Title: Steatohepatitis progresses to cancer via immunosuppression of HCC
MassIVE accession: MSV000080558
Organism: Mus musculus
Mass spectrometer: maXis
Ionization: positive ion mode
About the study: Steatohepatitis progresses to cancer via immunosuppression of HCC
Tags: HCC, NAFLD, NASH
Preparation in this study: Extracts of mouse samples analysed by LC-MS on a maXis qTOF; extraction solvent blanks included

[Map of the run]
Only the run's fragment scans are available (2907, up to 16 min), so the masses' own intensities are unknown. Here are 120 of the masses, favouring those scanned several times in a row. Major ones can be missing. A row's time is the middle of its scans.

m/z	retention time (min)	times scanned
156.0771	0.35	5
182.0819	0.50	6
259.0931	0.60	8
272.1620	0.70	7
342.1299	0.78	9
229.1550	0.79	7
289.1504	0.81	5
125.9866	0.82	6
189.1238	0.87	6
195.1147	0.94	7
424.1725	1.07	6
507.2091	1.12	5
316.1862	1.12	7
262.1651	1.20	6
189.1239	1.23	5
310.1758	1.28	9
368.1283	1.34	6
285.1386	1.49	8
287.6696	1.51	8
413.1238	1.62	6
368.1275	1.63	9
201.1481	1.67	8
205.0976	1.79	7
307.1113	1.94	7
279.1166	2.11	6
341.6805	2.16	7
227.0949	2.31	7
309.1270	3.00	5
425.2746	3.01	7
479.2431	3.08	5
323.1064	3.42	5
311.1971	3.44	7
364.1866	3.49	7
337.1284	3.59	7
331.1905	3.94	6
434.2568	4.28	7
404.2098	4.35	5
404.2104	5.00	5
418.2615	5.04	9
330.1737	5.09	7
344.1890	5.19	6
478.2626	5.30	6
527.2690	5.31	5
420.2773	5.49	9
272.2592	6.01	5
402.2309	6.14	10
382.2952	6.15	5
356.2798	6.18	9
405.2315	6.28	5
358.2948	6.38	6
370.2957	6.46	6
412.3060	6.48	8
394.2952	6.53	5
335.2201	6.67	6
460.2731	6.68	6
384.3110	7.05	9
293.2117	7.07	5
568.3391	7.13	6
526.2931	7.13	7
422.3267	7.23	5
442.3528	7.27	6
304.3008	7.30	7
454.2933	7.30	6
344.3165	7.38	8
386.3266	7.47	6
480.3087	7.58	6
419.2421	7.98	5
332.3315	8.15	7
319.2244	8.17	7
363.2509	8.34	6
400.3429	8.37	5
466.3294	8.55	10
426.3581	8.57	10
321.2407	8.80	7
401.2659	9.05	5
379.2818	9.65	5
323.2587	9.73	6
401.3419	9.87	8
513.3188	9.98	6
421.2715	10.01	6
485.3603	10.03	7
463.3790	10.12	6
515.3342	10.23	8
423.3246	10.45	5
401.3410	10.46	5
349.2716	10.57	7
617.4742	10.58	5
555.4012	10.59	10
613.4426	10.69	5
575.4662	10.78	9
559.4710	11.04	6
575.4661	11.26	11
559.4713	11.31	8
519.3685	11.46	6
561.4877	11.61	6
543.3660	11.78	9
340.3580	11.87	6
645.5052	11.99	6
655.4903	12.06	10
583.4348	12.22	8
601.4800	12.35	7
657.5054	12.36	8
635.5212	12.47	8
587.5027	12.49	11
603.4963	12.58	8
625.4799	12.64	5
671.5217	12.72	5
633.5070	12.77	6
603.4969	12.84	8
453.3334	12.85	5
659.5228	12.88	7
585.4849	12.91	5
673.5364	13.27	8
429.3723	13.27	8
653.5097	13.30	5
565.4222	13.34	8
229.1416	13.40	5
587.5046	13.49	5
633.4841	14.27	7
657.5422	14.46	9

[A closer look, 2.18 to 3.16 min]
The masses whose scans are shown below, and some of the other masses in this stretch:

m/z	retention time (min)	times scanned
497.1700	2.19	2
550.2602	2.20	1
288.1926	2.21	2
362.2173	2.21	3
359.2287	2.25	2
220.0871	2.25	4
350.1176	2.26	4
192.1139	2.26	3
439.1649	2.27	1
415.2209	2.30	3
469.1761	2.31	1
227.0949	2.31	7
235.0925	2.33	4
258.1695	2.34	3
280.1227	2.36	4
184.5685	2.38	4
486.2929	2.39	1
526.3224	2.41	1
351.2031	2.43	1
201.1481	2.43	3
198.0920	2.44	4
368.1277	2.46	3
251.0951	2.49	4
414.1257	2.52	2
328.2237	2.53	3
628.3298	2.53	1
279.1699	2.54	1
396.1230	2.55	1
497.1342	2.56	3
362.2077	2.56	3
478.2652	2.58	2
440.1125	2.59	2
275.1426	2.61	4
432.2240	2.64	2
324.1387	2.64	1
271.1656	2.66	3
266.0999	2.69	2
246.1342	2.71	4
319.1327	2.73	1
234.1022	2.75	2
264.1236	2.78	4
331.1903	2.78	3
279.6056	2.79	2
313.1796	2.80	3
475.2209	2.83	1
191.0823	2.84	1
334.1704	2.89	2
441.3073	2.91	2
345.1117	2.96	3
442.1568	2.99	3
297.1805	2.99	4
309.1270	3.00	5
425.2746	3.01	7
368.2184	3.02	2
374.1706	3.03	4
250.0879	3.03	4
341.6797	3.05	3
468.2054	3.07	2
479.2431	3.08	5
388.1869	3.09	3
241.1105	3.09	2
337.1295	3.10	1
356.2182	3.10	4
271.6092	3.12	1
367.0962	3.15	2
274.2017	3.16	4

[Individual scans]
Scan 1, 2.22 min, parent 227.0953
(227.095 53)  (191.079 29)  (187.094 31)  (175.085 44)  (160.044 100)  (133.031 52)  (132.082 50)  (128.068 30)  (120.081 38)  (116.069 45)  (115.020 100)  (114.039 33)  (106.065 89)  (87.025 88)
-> Low-mass fragments fit 106.065 C7H8N+.

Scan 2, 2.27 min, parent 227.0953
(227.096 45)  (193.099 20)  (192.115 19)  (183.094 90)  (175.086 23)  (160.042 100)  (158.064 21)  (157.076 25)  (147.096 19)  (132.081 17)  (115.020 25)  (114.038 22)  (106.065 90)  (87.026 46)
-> Low-mass fragments fit 132.081 C9H10N+. Tentative formulas, best first: C9H15N4OS+, score 0.14.

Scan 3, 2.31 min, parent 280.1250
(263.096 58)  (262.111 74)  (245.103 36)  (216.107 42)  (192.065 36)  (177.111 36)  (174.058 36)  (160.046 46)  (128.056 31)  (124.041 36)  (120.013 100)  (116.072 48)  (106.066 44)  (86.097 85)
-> Mass differences fit CH2O2 + H2O to 216.107. Low-mass fragments fit 116.072 C5H10NO2+, 106.066 C7H8N+, 86.097 C5H12N+.

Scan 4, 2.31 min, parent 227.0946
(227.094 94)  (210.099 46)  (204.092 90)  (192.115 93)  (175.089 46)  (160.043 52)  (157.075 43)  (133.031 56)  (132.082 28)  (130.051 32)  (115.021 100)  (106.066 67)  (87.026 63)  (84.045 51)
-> Low-mass fragments fit 84.045 C4H6NO+.

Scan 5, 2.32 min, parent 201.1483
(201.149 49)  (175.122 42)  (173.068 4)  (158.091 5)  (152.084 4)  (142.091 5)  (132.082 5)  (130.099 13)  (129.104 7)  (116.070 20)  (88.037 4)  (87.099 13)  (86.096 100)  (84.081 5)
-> Low-mass fragments fit 129.104 C6H13N2O+.

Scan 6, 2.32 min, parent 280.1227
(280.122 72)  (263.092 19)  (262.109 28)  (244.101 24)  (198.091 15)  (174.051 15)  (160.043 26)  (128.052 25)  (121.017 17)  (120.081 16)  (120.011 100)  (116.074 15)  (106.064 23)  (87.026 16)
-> Tentative composition C11H22NO5S+. A better scan would help confirm this.
Peaks:
87.026 C4H7S+
106.064 C7H8N+
120.011 C3H6NO2S+
120.081 C8H10N+
128.052 C6H10NS+
160.043 C6H10NO2S+
244.101 C11H18NO3S+
262.109 C11H20NO4S+
280.122 precursor

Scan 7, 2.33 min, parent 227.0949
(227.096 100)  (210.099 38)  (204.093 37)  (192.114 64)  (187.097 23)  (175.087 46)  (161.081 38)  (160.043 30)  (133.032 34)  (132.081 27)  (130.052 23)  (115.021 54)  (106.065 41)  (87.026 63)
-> No confident match or formula.

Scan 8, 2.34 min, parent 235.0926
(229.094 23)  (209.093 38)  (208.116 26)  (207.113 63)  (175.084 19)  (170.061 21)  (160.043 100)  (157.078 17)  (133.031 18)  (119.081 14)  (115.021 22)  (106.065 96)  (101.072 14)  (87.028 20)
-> Low-mass fragments fit 101.072 C4H9N2O+.

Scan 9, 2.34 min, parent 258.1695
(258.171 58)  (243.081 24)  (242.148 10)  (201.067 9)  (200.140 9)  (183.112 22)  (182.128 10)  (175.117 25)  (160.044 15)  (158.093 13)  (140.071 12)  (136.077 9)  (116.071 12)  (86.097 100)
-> Low-mass fragments fit 116.071 C5H10NO2+, 86.097 C5H12N+. Tentative formulas, best first: C13H24NO4+, score 0.34.

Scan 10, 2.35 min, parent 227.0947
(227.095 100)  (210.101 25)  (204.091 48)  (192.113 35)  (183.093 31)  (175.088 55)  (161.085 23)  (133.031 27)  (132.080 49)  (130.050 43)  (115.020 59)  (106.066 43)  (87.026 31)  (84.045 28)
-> Low-mass fragments fit 84.045 C4H6NO+.

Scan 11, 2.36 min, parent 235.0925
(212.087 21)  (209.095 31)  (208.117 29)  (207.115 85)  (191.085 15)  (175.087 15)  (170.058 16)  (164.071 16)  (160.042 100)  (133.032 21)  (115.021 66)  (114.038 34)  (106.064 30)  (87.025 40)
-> No annotation.

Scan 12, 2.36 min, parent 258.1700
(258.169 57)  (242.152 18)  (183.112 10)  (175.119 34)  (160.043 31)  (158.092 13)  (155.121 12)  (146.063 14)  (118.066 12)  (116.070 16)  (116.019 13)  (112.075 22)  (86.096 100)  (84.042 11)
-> Low-mass fragments fit 116.070 C5H10NO2+, 86.096 C5H12N+.

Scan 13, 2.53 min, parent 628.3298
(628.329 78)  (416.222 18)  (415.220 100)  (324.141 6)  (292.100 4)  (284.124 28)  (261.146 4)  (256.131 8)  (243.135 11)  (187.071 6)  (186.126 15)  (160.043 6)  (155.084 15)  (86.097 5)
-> Likely formula C27H45N7O10 ([M+H]+, ion C27H46N7O10+).
Peaks:
86.097 C5H12N+
155.084 C12H11+
186.126 C13H16N+
628.329 precursor
Possible structures for C27H45N7O10 [M+H]+ (probability):
CCC(C)C(NC(=O)C(CCC(=O)O)NC(=O)CNC(=O)C1CCCN1C(=O)C(NC(=O)C(N)CC(N)=O)C(C)C)C(=O)O (in silico) 8%
CC(C)CC(NC(=O)C(CCC(=O)O)NC(=O)CNC(=O)C1CCCN1C(=O)C(NC(=O)C(N)CC(N)=O)C(C)C)C(=O)O (in silico) 3%
something else 89%

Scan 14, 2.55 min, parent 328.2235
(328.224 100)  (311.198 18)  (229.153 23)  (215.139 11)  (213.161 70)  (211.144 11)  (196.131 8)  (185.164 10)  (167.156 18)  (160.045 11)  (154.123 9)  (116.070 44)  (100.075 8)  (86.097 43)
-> Likely formula C16H29N3O4 ([M+H]+, ion C16H30N3O4+).
Peaks:
86.097 C5H12N+
100.075 C5H10NO+
116.070 C5H10NO2+
154.123 C9H16NO+
185.164 C10H21N2O+
211.144 C11H19N2O2+
213.161 C11H21N2O2+
215.139 C10H19N2O3+
229.153 C11H21N2O3+
311.198 C16H27N2O4+
328.224 precursor
Possible structures for C16H29N3O4 [M+H]+ (probability):
Leu-Val-Pro, CC(C)CC(N)C(=O)NC(C(=O)N1CCCC1C(=O)O)C(C)C 6%
Ile-Val-Pro, CCC(C)C(N)C(=O)NC(C(=O)N1CCCC1C(=O)O)C(C)C 4%
Val-Leu-Pro, CC(C)CC(NC(=O)C(N)C(C)C)C(=O)N1CCCC1C(=O)O 3%
something else 87%

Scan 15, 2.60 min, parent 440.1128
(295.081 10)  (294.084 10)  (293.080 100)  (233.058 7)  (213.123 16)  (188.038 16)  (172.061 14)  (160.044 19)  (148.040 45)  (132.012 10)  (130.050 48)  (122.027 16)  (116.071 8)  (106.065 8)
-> Low-mass fragments fit 116.071 C5H10NO2+. Tentative formulas, best first: C18H22N3O8S+, score 0.22.

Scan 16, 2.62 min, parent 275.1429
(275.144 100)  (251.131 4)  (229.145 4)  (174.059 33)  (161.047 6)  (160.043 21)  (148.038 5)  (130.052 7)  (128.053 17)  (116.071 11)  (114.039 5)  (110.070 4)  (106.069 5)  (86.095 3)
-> Low-mass fragments fit 116.071 C5H10NO2+, 86.095 C5H12N+. Tentative formulas, best first: C12H23N2O3S+, score 0.36.

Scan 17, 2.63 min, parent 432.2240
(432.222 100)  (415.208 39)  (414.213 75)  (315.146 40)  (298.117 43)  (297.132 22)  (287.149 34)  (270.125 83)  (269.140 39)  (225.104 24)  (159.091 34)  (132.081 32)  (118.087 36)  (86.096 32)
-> Tentatively CC(C)C(NC(=O)C(Cc1c[nH]c2ccccc12)NC(=O)C(N)CCC(N)=O)C(=O)O or a related isomer (C21H29N5O5, [M+H]+).
Peaks:
86.096 C5H12N+
118.087 C5H12NO2+
132.081 C9H10N+
159.091 C10H11N2+
225.104 C14H13N2O+
287.149 C15H19N4O2+
315.146 C16H19N4O3+
414.213 C21H28N5O4+
432.222 precursor
Possible structures for C21H29N5O5 [M+H]+ (probability):
CC(C)C(NC(=O)C(Cc1c[nH]c2ccccc12)NC(=O)C(N)CCC(N)=O)C(=O)O 41%
something else 59%

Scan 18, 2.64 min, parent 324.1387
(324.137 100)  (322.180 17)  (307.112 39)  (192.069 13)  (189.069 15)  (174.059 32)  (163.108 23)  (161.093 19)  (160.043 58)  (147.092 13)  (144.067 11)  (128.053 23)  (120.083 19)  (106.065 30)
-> Tentatively CC1(C)SC(CNC(=O)C(N)c2ccccc2)NC1C(=O)O or a related isomer (C15H21N3O3S, [M+H]+). Likely class: Carboxylic acids and derivatives.
Peaks:
106.065 C7H8N+
120.083 C5H14NS+
128.053 C6H10NS+
144.067 C6H10NO3+
147.092 C9H11N2+
160.043 C6H10NO2S+
161.093 C6H13N2O3+
163.108 C6H15N2O3+
174.059 C7H12NO2S+
189.069 C7H13N2O2S+
192.069 C7H14NO3S+
307.112 C15H19N2O3S+
324.137 precursor
Possible structures for C15H21N3O3S [M+H]+ (probability):
CC1(C)SC(CNC(=O)C(N)c2ccccc2)NC1C(=O)O 29%
CC1(C)SC(C(N)C(=O)NCc2ccccc2)NC1C(=O)O 4%
something else 67%

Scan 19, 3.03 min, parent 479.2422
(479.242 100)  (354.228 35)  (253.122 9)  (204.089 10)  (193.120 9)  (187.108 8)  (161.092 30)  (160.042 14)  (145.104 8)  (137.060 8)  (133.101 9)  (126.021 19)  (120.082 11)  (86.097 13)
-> Tentative composition C21H36N4NaO7+. This ion alone may not settle the call.
Peaks:
86.097 C5H12N+
120.082 C8H10N+
133.101 C10H13+
137.060 C8H9O2+
479.242 precursor

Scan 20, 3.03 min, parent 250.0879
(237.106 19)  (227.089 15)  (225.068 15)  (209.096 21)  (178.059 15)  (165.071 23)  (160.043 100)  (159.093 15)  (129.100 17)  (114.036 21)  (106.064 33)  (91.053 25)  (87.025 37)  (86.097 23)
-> Low-mass fragments fit 86.097 C5H12N+. Tentative formulas, best first: C13H16NO2S+, score 0.12.

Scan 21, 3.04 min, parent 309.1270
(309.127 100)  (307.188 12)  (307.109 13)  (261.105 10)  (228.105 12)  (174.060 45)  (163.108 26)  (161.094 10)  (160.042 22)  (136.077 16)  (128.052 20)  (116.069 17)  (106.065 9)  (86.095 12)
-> [M+H]+ of C15H20N2O3S, probably benzylpenilloic acid, CC1(C)SC(CNC(=O)Cc2ccccc2)NC1C(=O)O.
Peaks:
86.095 C5H12N+
106.065 C7H8N+
116.069 C5H10NO2+
128.052 C6H10NS+
136.077 C8H10NO+
160.042 C6H10NO2S+
163.108 C6H15N2O3+
174.060 C7H12NO2S+
228.105 C11H18NO2S+
261.105 C14H17N2OS+
309.127 precursor
Possible structures for C15H20N2O3S [M+H]+ (probability):
benzylpenilloic acid, CC1(C)SC(CNC(=O)Cc2ccccc2)NC1C(=O)O 71%
something else 29%

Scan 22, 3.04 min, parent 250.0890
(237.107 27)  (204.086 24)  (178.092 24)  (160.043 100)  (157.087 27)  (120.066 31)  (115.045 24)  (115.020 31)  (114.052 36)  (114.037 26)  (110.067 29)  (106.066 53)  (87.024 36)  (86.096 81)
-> Tentative formulas, best first: C13H16NO2S+, score 0.51. If right, neutral C13H15NO2S, [M+H]+. If C13H16NO2S+: fragments: 160.043 C6H10NO2S+, 115.020 C5H7OS+, 114.037 C5H8NS+, 106.066 C7H8N+, 86.096 C5H12N+.

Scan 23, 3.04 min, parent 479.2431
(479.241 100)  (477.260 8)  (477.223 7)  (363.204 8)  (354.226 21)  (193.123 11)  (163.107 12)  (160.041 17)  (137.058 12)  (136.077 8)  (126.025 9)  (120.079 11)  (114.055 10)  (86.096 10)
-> Low-mass fragments fit 114.055 C5H8NO2+, 86.096 C5H12N+.

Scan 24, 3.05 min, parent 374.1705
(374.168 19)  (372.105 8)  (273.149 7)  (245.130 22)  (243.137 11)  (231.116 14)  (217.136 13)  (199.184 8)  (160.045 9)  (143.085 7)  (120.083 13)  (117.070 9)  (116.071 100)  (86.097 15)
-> Likely formula C19H23N3O5 ([M+H]+, ion C19H24N3O5+). A better scan would help confirm this.
Peaks:
86.097 C5H12N+
116.071 C5H10NO2+
117.070 C9H9+
143.085 C11H11+
231.116 C18H15+
243.137 C16H19O2+
245.130 C14H17N2O2+
273.149 C17H21O3+
374.168 precursor
Possible structures for C19H23N3O5 [M+H]+ (probability):
O=C1CCC(C(=O)NC(Cc2ccccc2)C(=O)N2CCCC2C(=O)O)N1 14%
C=C(NC(C)=O)C(=O)NC(Cc1ccccc1)C(=O)N1CCCC1C(=O)O (in silico) 3%
O=C(NC(Cc1ccc(O)cc1)C(=O)N1CCCC1C(=O)O)C1C=CCN1 (in silico) 3%
something else 80%

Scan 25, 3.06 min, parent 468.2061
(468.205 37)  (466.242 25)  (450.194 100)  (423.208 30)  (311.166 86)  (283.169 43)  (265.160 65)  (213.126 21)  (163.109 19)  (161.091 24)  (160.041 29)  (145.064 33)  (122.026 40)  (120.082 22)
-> Mass differences fit H2O to 450.194.

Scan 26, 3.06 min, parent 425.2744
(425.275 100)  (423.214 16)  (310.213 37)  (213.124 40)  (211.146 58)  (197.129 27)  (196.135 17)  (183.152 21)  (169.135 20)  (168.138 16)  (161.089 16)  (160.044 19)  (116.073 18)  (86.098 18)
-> Tentative composition C21H37N4O5+. A better scan would help confirm this.
Peaks:
86.098 C5H12N+
168.138 C10H18NO+
169.135 C9H17N2O+
197.129 C10H17N2O2+
213.124 C10H17N2O3+
310.213 C16H28N3O3+
425.275 precursor

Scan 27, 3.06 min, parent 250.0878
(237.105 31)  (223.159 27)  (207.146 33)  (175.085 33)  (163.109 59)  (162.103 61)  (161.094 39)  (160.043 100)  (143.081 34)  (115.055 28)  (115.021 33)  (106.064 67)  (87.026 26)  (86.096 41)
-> Low-mass fragments fit 86.096 C5H12N+. Tentative formulas, best first: C13H16NO2S+, score 0.11.

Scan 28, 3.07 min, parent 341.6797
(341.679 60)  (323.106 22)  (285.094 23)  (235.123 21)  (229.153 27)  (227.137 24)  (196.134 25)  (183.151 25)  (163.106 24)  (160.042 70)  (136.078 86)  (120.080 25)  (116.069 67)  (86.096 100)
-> Low-mass fragments fit 116.069 C5H10NO2+, 86.096 C5H12N+.

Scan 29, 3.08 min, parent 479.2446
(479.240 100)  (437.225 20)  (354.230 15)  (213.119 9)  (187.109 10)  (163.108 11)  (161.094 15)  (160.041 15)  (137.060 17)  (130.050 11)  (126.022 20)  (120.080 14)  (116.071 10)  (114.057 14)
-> Low-mass fragments fit 116.071 C5H10NO2+.

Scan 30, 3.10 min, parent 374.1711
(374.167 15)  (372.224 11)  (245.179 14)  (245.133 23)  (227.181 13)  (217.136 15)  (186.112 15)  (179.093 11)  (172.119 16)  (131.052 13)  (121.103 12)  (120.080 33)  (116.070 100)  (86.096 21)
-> Likely formula C19H23N3O5 ([M+H]+, ion C19H24N3O5+). A better scan would help confirm this.
Peaks:
86.096 C5H12N+
116.070 C5H10NO2+
120.080 C8H10N+
179.093 C7H15O5+
186.112 C9H16NO3+
217.136 C13H17N2O+
227.181 C17H23+
374.167 precursor
Possible structures for C19H23N3O5 [M+H]+ (probability):
O=C1CCC(C(=O)NC(Cc2ccccc2)C(=O)N2CCCC2C(=O)O)N1 14%
C=C(NC(C)=O)C(=O)NC(Cc1ccccc1)C(=O)N1CCCC1C(=O)O (in silico) 3%
O=C(NC(Cc1ccc(O)cc1)C(=O)N1CCCC1C(=O)O)C1C=CCN1 (in silico) 3%
something else 80%

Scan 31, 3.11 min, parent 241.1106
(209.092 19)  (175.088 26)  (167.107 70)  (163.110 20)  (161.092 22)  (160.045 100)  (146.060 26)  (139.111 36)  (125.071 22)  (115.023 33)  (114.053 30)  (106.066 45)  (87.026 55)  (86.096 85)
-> Low-mass fragments fit 106.066 C7H8N+, 86.096 C5H12N+.

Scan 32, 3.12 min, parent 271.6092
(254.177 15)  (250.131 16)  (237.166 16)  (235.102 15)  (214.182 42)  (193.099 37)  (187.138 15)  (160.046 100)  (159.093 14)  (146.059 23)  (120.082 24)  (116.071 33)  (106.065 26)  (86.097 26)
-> No annotation.

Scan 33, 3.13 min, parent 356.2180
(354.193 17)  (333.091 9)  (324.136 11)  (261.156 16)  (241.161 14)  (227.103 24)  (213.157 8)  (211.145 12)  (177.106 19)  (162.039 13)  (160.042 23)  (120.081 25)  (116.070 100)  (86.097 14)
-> Tentative composition C17H30N3O5+. A better scan would help confirm this.
Peaks:
86.097 C5H12N+
116.070 C5H10NO2+
120.081 C8H10N+
162.039 C5H8NO5+
211.145 C11H19N2O2+
227.103 C10H15N2O4+

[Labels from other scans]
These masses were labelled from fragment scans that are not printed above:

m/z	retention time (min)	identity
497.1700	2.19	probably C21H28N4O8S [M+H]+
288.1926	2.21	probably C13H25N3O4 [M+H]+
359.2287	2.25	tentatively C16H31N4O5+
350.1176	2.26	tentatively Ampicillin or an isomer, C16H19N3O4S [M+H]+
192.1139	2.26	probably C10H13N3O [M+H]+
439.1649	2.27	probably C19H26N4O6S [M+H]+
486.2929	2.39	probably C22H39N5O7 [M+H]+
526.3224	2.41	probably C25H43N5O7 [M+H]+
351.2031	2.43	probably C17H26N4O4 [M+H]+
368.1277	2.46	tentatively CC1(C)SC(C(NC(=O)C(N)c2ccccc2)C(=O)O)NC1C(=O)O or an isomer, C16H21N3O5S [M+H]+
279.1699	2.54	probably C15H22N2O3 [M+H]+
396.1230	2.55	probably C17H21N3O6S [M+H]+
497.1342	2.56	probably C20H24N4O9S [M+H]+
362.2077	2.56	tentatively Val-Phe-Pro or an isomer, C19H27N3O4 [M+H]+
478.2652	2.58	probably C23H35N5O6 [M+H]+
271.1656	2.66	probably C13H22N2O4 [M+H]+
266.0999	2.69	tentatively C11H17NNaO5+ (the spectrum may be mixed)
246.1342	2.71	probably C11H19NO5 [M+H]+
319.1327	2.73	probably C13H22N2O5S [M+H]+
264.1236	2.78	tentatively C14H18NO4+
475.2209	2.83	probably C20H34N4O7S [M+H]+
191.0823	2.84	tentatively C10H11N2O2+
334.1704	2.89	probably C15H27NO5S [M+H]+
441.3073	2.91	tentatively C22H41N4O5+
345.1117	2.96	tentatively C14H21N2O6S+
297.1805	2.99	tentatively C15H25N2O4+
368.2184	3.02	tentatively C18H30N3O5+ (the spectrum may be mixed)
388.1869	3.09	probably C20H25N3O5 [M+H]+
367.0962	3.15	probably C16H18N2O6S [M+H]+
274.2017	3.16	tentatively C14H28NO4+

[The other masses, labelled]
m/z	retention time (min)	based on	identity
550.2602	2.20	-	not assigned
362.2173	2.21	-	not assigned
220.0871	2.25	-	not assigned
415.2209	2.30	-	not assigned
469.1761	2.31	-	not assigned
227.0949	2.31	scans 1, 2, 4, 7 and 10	not assigned
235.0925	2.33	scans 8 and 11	not assigned
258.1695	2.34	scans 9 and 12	not assigned
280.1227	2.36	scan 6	tentatively C11H22NO5S+
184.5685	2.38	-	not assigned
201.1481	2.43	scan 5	not assigned
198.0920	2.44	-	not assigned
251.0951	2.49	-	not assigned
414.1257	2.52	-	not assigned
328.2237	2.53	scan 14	probably C16H29N3O4 [M+H]+
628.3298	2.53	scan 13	probably C27H45N7O10 [M+H]+
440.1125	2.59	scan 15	not assigned
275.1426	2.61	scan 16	not assigned
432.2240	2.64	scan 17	tentatively CC(C)C(NC(=O)C(Cc1c[nH]c2ccccc12)NC(=O)C(N)CCC(N)=O)C(=O)O or an isomer, C21H29N5O5 [M+H]+
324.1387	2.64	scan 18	tentatively CC1(C)SC(CNC(=O)C(N)c2ccccc2)NC1C(=O)O or an isomer, C15H21N3O3S [M+H]+
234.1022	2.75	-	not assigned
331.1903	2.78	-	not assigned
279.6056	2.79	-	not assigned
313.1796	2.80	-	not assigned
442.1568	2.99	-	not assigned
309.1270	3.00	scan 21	likely benzylpenilloic acid, C15H20N2O3S [M+H]+
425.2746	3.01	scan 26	tentatively C21H37N4O5+
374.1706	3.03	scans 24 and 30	probably C19H23N3O5 [M+H]+
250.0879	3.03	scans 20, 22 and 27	not assigned
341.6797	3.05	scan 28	not assigned
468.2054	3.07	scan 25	not assigned
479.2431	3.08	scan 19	tentatively C21H36N4NaO7+
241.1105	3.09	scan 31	not assigned
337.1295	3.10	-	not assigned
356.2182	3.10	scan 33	tentatively C17H30N3O5+
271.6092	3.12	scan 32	not assigned